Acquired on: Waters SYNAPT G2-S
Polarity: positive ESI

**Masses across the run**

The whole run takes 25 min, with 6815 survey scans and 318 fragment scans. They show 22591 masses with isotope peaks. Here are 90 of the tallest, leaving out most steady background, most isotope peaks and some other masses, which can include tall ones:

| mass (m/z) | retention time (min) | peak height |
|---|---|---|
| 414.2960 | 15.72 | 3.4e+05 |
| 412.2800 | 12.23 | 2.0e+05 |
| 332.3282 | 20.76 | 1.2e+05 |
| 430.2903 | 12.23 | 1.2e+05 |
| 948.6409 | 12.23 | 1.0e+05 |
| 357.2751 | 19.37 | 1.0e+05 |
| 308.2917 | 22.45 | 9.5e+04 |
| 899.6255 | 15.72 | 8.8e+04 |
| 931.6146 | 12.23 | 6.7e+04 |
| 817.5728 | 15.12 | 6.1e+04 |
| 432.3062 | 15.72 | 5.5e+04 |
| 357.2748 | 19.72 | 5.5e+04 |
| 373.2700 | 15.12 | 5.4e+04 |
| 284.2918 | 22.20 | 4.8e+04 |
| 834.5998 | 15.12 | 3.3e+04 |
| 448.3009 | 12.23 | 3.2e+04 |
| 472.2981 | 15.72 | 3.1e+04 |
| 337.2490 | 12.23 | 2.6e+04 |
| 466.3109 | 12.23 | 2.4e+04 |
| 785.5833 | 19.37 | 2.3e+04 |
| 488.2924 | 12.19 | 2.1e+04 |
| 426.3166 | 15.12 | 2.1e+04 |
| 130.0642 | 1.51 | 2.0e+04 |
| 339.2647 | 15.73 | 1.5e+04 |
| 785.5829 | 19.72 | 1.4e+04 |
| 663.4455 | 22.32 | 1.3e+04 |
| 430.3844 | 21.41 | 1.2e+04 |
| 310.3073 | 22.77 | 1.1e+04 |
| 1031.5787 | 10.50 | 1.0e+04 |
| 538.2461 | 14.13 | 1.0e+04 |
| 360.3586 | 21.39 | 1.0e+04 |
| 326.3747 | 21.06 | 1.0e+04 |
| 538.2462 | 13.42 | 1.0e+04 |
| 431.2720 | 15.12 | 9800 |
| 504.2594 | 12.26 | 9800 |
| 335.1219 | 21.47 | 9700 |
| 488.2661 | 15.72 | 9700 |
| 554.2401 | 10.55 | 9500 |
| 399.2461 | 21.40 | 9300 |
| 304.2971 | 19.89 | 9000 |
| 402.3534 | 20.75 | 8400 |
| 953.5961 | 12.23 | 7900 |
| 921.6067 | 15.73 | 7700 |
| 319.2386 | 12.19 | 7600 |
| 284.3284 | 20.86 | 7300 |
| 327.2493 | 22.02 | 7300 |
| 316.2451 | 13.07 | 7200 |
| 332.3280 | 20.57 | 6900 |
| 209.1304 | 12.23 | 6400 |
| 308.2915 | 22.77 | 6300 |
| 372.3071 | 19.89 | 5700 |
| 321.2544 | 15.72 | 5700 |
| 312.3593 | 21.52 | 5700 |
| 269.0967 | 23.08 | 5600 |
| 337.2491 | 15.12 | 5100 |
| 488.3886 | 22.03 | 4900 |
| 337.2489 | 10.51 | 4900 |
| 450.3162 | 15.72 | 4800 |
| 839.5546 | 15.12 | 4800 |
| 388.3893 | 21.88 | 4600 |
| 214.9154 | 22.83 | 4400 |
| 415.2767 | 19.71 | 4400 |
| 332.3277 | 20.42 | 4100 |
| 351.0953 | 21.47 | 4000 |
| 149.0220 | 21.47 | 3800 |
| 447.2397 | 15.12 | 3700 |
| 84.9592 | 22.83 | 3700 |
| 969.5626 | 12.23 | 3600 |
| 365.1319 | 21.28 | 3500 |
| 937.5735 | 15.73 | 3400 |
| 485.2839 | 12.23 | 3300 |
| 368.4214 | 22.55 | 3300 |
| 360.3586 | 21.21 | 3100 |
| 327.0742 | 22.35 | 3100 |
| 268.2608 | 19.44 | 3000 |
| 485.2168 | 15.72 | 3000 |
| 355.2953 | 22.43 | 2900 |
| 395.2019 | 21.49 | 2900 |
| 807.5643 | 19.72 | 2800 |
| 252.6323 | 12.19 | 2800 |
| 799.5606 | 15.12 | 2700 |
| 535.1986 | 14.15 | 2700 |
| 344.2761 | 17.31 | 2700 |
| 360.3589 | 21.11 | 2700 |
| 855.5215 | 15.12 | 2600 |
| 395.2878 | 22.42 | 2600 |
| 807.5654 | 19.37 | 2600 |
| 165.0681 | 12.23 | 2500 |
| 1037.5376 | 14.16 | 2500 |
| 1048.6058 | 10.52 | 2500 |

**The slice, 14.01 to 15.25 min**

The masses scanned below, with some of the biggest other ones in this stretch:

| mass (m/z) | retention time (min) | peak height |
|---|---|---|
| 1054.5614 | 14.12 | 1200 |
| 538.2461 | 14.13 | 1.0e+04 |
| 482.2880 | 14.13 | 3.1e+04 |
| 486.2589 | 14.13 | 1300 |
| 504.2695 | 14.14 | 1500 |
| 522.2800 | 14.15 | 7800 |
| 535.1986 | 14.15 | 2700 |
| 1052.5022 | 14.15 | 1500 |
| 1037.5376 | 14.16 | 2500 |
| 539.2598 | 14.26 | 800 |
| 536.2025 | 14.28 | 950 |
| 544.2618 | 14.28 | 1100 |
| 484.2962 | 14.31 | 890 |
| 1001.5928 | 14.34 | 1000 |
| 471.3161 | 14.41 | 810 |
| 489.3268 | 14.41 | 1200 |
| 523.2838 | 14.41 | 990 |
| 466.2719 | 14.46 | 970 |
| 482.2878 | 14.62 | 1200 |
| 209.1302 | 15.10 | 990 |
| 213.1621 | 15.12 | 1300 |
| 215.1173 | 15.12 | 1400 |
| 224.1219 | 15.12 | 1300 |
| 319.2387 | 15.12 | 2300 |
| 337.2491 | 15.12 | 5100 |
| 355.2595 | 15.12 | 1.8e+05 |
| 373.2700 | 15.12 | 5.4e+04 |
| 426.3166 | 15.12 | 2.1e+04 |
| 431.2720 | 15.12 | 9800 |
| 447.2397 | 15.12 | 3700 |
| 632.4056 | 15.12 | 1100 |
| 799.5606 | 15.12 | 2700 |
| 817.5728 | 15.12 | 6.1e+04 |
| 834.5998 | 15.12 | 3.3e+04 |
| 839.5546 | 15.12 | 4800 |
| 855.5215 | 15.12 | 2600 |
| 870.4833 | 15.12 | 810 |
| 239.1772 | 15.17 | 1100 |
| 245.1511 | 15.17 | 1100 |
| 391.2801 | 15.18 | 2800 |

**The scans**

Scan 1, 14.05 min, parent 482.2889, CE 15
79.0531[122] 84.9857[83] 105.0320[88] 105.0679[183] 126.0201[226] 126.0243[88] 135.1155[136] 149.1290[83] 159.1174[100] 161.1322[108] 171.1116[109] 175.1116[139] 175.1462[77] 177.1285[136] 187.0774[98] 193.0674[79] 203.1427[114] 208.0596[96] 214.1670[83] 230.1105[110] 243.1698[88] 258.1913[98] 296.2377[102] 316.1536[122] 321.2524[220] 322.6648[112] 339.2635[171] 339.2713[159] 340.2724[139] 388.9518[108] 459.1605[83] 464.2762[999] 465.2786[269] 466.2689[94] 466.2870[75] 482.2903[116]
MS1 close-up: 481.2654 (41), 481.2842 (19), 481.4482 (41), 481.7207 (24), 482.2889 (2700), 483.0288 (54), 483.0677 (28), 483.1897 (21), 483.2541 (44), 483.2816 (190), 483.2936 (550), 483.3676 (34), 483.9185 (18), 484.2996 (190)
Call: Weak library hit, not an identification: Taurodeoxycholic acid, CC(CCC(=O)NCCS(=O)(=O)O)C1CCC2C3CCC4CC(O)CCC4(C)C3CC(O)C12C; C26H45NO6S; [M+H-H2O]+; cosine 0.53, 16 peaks. Precursor loses H2O to 464.2762.

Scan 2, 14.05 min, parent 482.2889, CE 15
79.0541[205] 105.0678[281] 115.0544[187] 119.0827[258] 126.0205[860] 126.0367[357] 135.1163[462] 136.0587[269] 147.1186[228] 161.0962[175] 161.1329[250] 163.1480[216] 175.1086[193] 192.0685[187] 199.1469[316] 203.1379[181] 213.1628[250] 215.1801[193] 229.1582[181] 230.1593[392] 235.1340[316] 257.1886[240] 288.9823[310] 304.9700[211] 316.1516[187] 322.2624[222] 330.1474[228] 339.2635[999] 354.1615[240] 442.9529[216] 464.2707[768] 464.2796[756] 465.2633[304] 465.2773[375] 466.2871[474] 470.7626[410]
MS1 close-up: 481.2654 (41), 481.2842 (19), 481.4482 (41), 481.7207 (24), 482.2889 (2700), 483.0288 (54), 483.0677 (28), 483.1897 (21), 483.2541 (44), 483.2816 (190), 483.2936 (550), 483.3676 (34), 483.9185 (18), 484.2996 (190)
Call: Precursor loses NH3 to 465.2633, H2O to 464.2796. Small ions: 163.1480 C12H19+.

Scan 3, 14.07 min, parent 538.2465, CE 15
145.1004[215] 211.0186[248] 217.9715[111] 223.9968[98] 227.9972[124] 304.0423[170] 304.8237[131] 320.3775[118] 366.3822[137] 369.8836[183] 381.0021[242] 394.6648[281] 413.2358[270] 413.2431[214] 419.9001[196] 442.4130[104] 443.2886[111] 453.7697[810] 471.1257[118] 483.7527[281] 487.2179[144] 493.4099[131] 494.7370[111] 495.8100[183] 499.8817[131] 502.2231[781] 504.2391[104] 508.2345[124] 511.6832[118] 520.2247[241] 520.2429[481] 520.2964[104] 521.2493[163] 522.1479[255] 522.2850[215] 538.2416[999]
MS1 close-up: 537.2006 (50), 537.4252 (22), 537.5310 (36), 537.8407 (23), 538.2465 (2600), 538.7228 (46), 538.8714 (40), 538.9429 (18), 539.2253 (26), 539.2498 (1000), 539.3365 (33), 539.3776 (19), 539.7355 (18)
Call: Precursor loses CH2O to 508.2345, 2 H2O to 502.2231.

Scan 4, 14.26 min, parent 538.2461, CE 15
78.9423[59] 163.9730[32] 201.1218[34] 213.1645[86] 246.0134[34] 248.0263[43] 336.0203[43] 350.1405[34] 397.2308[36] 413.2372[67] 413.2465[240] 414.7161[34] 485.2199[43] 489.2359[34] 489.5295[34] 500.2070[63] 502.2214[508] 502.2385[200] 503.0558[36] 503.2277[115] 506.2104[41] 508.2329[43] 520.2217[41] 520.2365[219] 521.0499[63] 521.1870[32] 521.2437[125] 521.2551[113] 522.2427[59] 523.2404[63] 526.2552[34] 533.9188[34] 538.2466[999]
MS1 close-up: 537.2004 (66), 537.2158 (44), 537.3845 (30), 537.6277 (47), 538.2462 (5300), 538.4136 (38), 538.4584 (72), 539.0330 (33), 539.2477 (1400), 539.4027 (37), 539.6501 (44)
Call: Formula candidates: C30H36NO8+ 0.35. Precursor loses H2O to 520.2365, 2 H2O to 502.2214.

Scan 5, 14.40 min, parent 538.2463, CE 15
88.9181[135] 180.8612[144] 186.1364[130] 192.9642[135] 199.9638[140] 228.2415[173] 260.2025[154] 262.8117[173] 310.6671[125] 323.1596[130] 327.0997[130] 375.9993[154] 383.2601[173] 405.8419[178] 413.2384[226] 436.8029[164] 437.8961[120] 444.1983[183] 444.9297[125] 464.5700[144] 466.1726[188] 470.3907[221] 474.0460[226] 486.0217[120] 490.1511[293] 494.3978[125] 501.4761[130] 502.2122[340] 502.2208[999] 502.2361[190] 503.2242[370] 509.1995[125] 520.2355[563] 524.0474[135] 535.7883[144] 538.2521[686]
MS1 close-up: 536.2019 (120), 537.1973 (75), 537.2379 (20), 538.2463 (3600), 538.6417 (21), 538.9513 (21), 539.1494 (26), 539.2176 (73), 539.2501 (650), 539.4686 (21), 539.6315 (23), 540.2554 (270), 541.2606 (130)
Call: Precursor loses H2O to 520.2355, 2 H2O to 502.2208.

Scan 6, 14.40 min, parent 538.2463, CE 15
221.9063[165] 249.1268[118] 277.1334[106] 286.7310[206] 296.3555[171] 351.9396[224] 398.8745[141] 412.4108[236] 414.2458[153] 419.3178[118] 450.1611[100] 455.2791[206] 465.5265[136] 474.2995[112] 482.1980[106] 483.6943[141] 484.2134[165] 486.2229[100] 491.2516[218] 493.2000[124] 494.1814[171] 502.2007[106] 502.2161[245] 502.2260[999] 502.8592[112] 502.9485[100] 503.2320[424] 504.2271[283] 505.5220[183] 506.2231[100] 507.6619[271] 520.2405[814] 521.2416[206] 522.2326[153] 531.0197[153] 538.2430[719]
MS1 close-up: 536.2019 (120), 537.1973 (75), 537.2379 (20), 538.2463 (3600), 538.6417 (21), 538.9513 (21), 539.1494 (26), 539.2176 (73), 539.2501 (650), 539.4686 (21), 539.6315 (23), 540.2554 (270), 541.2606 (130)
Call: Precursor loses CH4O to 506.2231, 2 H2O to 502.2260, 3 H2O to 484.2134.

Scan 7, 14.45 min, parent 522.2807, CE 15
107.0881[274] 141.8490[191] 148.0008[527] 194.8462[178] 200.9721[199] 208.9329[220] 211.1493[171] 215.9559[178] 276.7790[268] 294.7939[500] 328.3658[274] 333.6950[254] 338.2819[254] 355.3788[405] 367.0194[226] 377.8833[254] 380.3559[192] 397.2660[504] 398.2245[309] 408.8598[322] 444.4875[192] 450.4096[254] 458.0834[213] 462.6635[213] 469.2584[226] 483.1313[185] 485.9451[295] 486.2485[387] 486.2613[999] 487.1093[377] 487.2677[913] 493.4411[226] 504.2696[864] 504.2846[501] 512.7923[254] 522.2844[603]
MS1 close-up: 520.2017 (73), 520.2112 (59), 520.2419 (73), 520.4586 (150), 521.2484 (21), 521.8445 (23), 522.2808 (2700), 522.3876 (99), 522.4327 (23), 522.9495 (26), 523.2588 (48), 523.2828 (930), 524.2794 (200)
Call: Best ion formula, uncertain: C26H45NNaO6S+. This scan alone may not settle the call. Some main peaks are unassigned, so the spectrum may be mixed.

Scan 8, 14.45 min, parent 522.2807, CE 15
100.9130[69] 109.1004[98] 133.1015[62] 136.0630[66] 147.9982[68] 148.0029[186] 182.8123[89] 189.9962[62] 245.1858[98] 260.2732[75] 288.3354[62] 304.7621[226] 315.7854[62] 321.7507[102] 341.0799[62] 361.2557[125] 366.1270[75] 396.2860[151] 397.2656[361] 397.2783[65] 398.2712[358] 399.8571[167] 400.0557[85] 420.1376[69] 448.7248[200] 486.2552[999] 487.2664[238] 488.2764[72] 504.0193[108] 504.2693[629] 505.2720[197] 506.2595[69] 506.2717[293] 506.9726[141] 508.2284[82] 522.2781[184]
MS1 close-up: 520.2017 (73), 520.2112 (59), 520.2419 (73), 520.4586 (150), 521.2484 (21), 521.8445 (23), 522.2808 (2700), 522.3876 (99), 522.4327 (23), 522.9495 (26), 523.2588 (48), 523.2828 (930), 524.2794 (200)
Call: Best ion formula, uncertain: C26H45NNaO6S+.

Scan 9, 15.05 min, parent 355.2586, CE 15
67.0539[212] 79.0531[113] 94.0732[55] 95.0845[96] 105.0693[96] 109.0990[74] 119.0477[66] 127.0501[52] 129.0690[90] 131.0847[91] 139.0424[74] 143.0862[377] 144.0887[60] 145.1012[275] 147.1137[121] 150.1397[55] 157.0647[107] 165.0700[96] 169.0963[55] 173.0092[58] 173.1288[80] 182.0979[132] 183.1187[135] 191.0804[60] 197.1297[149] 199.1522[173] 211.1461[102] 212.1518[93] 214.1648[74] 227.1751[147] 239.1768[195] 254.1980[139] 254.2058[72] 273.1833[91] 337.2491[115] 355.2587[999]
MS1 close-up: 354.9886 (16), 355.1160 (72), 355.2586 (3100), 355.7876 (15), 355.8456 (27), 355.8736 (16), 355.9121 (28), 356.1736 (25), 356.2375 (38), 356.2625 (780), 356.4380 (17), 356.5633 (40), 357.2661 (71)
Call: Best ion formula, uncertain: C24H35O2+. This spectrum alone may not be enough to confirm it. Confidence 0.62.
Chance of each structure for C24H38O4 [M+H-2H2O]+: 12-Ketolithocholic acid, CC(CCC(=O)O)C1CCC2C3CCC4CC(O)CCC4(C)C3CC(=O)C12C 0.14 | other 0.86

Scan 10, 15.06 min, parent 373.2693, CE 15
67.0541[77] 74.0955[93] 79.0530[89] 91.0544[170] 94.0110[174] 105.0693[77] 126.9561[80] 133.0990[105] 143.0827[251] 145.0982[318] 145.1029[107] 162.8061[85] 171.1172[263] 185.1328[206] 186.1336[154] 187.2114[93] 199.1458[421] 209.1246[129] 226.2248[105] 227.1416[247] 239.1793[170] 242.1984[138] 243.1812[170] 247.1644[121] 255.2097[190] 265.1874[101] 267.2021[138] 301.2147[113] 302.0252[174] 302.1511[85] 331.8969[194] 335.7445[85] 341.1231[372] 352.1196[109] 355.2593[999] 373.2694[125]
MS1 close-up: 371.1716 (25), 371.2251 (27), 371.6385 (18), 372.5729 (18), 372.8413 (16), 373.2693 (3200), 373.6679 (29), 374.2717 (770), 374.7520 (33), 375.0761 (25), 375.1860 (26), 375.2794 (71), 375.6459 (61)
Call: Precursor loses H2O to 355.2593. Small ions: 74.0955 C4H12N+.

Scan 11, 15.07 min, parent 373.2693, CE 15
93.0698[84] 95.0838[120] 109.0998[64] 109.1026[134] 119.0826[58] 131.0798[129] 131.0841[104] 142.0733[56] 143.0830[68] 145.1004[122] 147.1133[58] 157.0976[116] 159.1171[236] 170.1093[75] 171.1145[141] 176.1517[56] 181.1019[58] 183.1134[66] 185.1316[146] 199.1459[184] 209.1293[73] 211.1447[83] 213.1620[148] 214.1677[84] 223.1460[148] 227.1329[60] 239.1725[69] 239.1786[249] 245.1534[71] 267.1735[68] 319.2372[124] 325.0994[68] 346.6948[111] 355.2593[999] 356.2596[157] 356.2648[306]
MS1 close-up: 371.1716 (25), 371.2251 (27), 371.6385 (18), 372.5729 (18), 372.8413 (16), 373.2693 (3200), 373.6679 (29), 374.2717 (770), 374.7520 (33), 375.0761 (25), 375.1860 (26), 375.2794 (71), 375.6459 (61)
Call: Formula candidates: C19H37N2O5+ 0.87. If right, neutral C19H36N2O5, [M+H]+. If C19H37N2O5+: assigned product ions: 355.2593 C19H35N2O4+, 239.1786 C18H23+. Precursor loses H2O to 355.2593, 3 H2O to 319.2372.

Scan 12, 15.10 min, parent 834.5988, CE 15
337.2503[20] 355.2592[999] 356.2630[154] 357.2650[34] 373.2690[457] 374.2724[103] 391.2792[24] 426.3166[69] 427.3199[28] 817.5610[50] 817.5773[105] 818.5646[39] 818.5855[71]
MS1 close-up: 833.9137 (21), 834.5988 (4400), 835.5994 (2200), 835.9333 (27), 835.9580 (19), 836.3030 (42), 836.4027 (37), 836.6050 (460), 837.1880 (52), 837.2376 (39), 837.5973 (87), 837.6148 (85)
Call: Assigned product ions: 817.5773 C48H81O10+, 373.2690 C24H37O3+, 355.2592 C24H35O2+. The ion is C48H84NO10+. Confidence 0.97. Class: Steroids and steroid derivatives.

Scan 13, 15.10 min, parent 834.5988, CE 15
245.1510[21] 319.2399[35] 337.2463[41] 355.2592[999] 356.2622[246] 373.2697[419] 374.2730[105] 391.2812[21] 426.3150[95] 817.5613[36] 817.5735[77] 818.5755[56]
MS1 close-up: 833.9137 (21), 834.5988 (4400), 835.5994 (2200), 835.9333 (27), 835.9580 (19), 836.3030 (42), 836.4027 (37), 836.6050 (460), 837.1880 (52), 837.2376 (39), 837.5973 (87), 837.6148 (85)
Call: The ion is C48H84NO10+. Another ion of the same compound would help confirm this. Confidence 0.91.

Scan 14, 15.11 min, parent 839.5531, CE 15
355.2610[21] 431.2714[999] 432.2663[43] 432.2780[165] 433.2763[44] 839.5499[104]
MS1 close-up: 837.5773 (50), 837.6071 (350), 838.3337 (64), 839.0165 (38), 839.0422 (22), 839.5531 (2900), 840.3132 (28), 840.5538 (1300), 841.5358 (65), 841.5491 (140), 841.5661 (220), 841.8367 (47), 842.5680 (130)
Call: Comes out with scan 12, and together they fit one molecule, C48H80O10, as [M+NH4]+ there and [M+Na]+ here. So this ion is probably C48H80NaO10+.

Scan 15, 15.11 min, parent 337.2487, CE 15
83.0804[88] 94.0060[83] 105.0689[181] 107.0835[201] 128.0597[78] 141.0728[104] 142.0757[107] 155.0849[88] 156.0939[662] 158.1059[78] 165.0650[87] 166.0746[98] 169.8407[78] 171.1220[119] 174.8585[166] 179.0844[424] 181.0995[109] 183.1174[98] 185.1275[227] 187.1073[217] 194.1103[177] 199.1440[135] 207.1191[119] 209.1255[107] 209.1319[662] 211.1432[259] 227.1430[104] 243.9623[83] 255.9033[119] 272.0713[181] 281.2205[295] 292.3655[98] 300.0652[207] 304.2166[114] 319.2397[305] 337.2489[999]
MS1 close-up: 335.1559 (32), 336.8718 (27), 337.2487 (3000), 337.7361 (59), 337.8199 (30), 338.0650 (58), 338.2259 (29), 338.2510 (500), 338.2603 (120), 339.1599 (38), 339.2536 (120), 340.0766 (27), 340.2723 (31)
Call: Appears at about the same time as scan 9, which has this ion among its fragments, so it may be a piece formed before the scan. Going by this scan only: Formula candidates: C19H33N2O3+ 0.66; C24H33O+ 0.32. If right, neutral C19H32N2O3, [M+H]+. If C19H33N2O3+: assigned product ions: 209.1319 C16H17+, 179.0844 C14H11+. Precursor loses H2O to 319.2397.

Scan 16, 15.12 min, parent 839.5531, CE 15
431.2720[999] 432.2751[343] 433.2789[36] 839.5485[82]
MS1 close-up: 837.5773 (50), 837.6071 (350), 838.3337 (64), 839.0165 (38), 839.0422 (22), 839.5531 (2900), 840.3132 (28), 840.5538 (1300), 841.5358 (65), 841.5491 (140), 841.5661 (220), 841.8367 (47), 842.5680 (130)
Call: Appears at about the same time as scan 12, and the two masses fit one molecule, C48H80O10, as [M+NH4]+ there and [M+Na]+ here. That would make the ion C48H80NaO10+.

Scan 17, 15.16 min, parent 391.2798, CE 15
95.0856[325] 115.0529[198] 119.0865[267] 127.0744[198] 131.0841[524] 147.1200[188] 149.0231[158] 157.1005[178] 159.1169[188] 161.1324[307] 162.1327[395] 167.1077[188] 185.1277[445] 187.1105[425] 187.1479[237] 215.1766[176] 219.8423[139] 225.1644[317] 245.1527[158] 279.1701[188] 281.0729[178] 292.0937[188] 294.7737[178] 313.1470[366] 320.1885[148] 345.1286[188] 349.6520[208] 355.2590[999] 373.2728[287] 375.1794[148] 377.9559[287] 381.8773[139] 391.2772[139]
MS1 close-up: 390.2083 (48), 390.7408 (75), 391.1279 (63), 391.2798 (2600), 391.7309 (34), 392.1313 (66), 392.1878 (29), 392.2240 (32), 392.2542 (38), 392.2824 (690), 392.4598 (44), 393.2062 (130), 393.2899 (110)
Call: Precursor loses 2 H2O to 355.2590.

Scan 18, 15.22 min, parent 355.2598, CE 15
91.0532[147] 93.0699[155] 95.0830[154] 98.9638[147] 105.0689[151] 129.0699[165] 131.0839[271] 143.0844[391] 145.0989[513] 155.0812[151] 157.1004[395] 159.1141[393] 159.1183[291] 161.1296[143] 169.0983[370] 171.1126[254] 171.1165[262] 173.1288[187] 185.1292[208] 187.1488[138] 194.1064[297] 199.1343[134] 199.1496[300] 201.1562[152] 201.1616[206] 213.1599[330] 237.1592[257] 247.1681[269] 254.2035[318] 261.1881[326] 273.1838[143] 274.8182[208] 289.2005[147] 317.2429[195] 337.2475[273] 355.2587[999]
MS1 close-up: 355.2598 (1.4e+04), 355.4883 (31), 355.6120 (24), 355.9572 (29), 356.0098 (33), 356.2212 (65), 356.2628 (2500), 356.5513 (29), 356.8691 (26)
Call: Formula candidates: C22H36NaO2+ 0.13. Precursor loses H2O to 337.2475.

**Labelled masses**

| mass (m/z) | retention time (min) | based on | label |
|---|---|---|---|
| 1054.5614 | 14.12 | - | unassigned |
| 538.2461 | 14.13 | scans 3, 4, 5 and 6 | unassigned |
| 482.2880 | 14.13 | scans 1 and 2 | unassigned |
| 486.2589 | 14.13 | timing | probably an in-source fragment of the molecule that gives 522.2800 (tentatively C26H45NNaO6S+) |
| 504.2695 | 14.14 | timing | probably an in-source fragment of the molecule that gives 522.2800 (tentatively C26H45NNaO6S+) |
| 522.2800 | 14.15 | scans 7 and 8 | tentatively C26H45NNaO6S+ (the spectrum may be mixed) |
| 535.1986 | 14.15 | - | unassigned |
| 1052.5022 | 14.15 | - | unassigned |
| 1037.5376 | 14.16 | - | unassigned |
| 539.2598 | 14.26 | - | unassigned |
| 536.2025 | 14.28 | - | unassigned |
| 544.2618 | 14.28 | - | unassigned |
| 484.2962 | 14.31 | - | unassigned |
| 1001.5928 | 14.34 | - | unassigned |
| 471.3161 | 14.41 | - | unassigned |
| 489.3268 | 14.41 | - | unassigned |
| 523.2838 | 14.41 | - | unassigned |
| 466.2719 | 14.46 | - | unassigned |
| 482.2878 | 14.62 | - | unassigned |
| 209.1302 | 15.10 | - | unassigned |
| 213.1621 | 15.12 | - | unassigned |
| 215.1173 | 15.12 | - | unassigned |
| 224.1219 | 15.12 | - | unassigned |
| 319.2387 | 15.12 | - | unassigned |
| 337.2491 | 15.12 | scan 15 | unassigned |
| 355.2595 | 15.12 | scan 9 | tentatively C24H35O2+ |
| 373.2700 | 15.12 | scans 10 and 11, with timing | probably an in-source fragment of the molecule that gives 834.5998 (C48H80O10) |
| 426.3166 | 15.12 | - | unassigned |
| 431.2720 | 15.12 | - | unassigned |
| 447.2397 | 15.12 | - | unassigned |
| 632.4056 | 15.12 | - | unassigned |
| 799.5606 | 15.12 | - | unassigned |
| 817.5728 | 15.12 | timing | probably [M+H]+ of the molecule that gives 834.5998 (C48H80O10) |
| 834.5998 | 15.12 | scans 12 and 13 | C48H84NO10+, which with 817.5728, 839.5546 and 373.2700 fits [M+NH4]+ of C48H80O10 |
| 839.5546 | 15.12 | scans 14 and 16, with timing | probably [M+Na]+ of the molecule that gives 834.5998 (C48H80O10) |
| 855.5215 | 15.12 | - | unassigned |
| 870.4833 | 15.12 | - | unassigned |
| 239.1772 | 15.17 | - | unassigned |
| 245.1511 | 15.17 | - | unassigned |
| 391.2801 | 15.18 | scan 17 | unassigned |

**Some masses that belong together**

- At 15.12 min, 4 masses probably come from one molecule, C48H80O10: 834.5998 [M+NH4]+, 817.5728 [M+H]+, 839.5546 [M+Na]+ and 373.2700 fragment.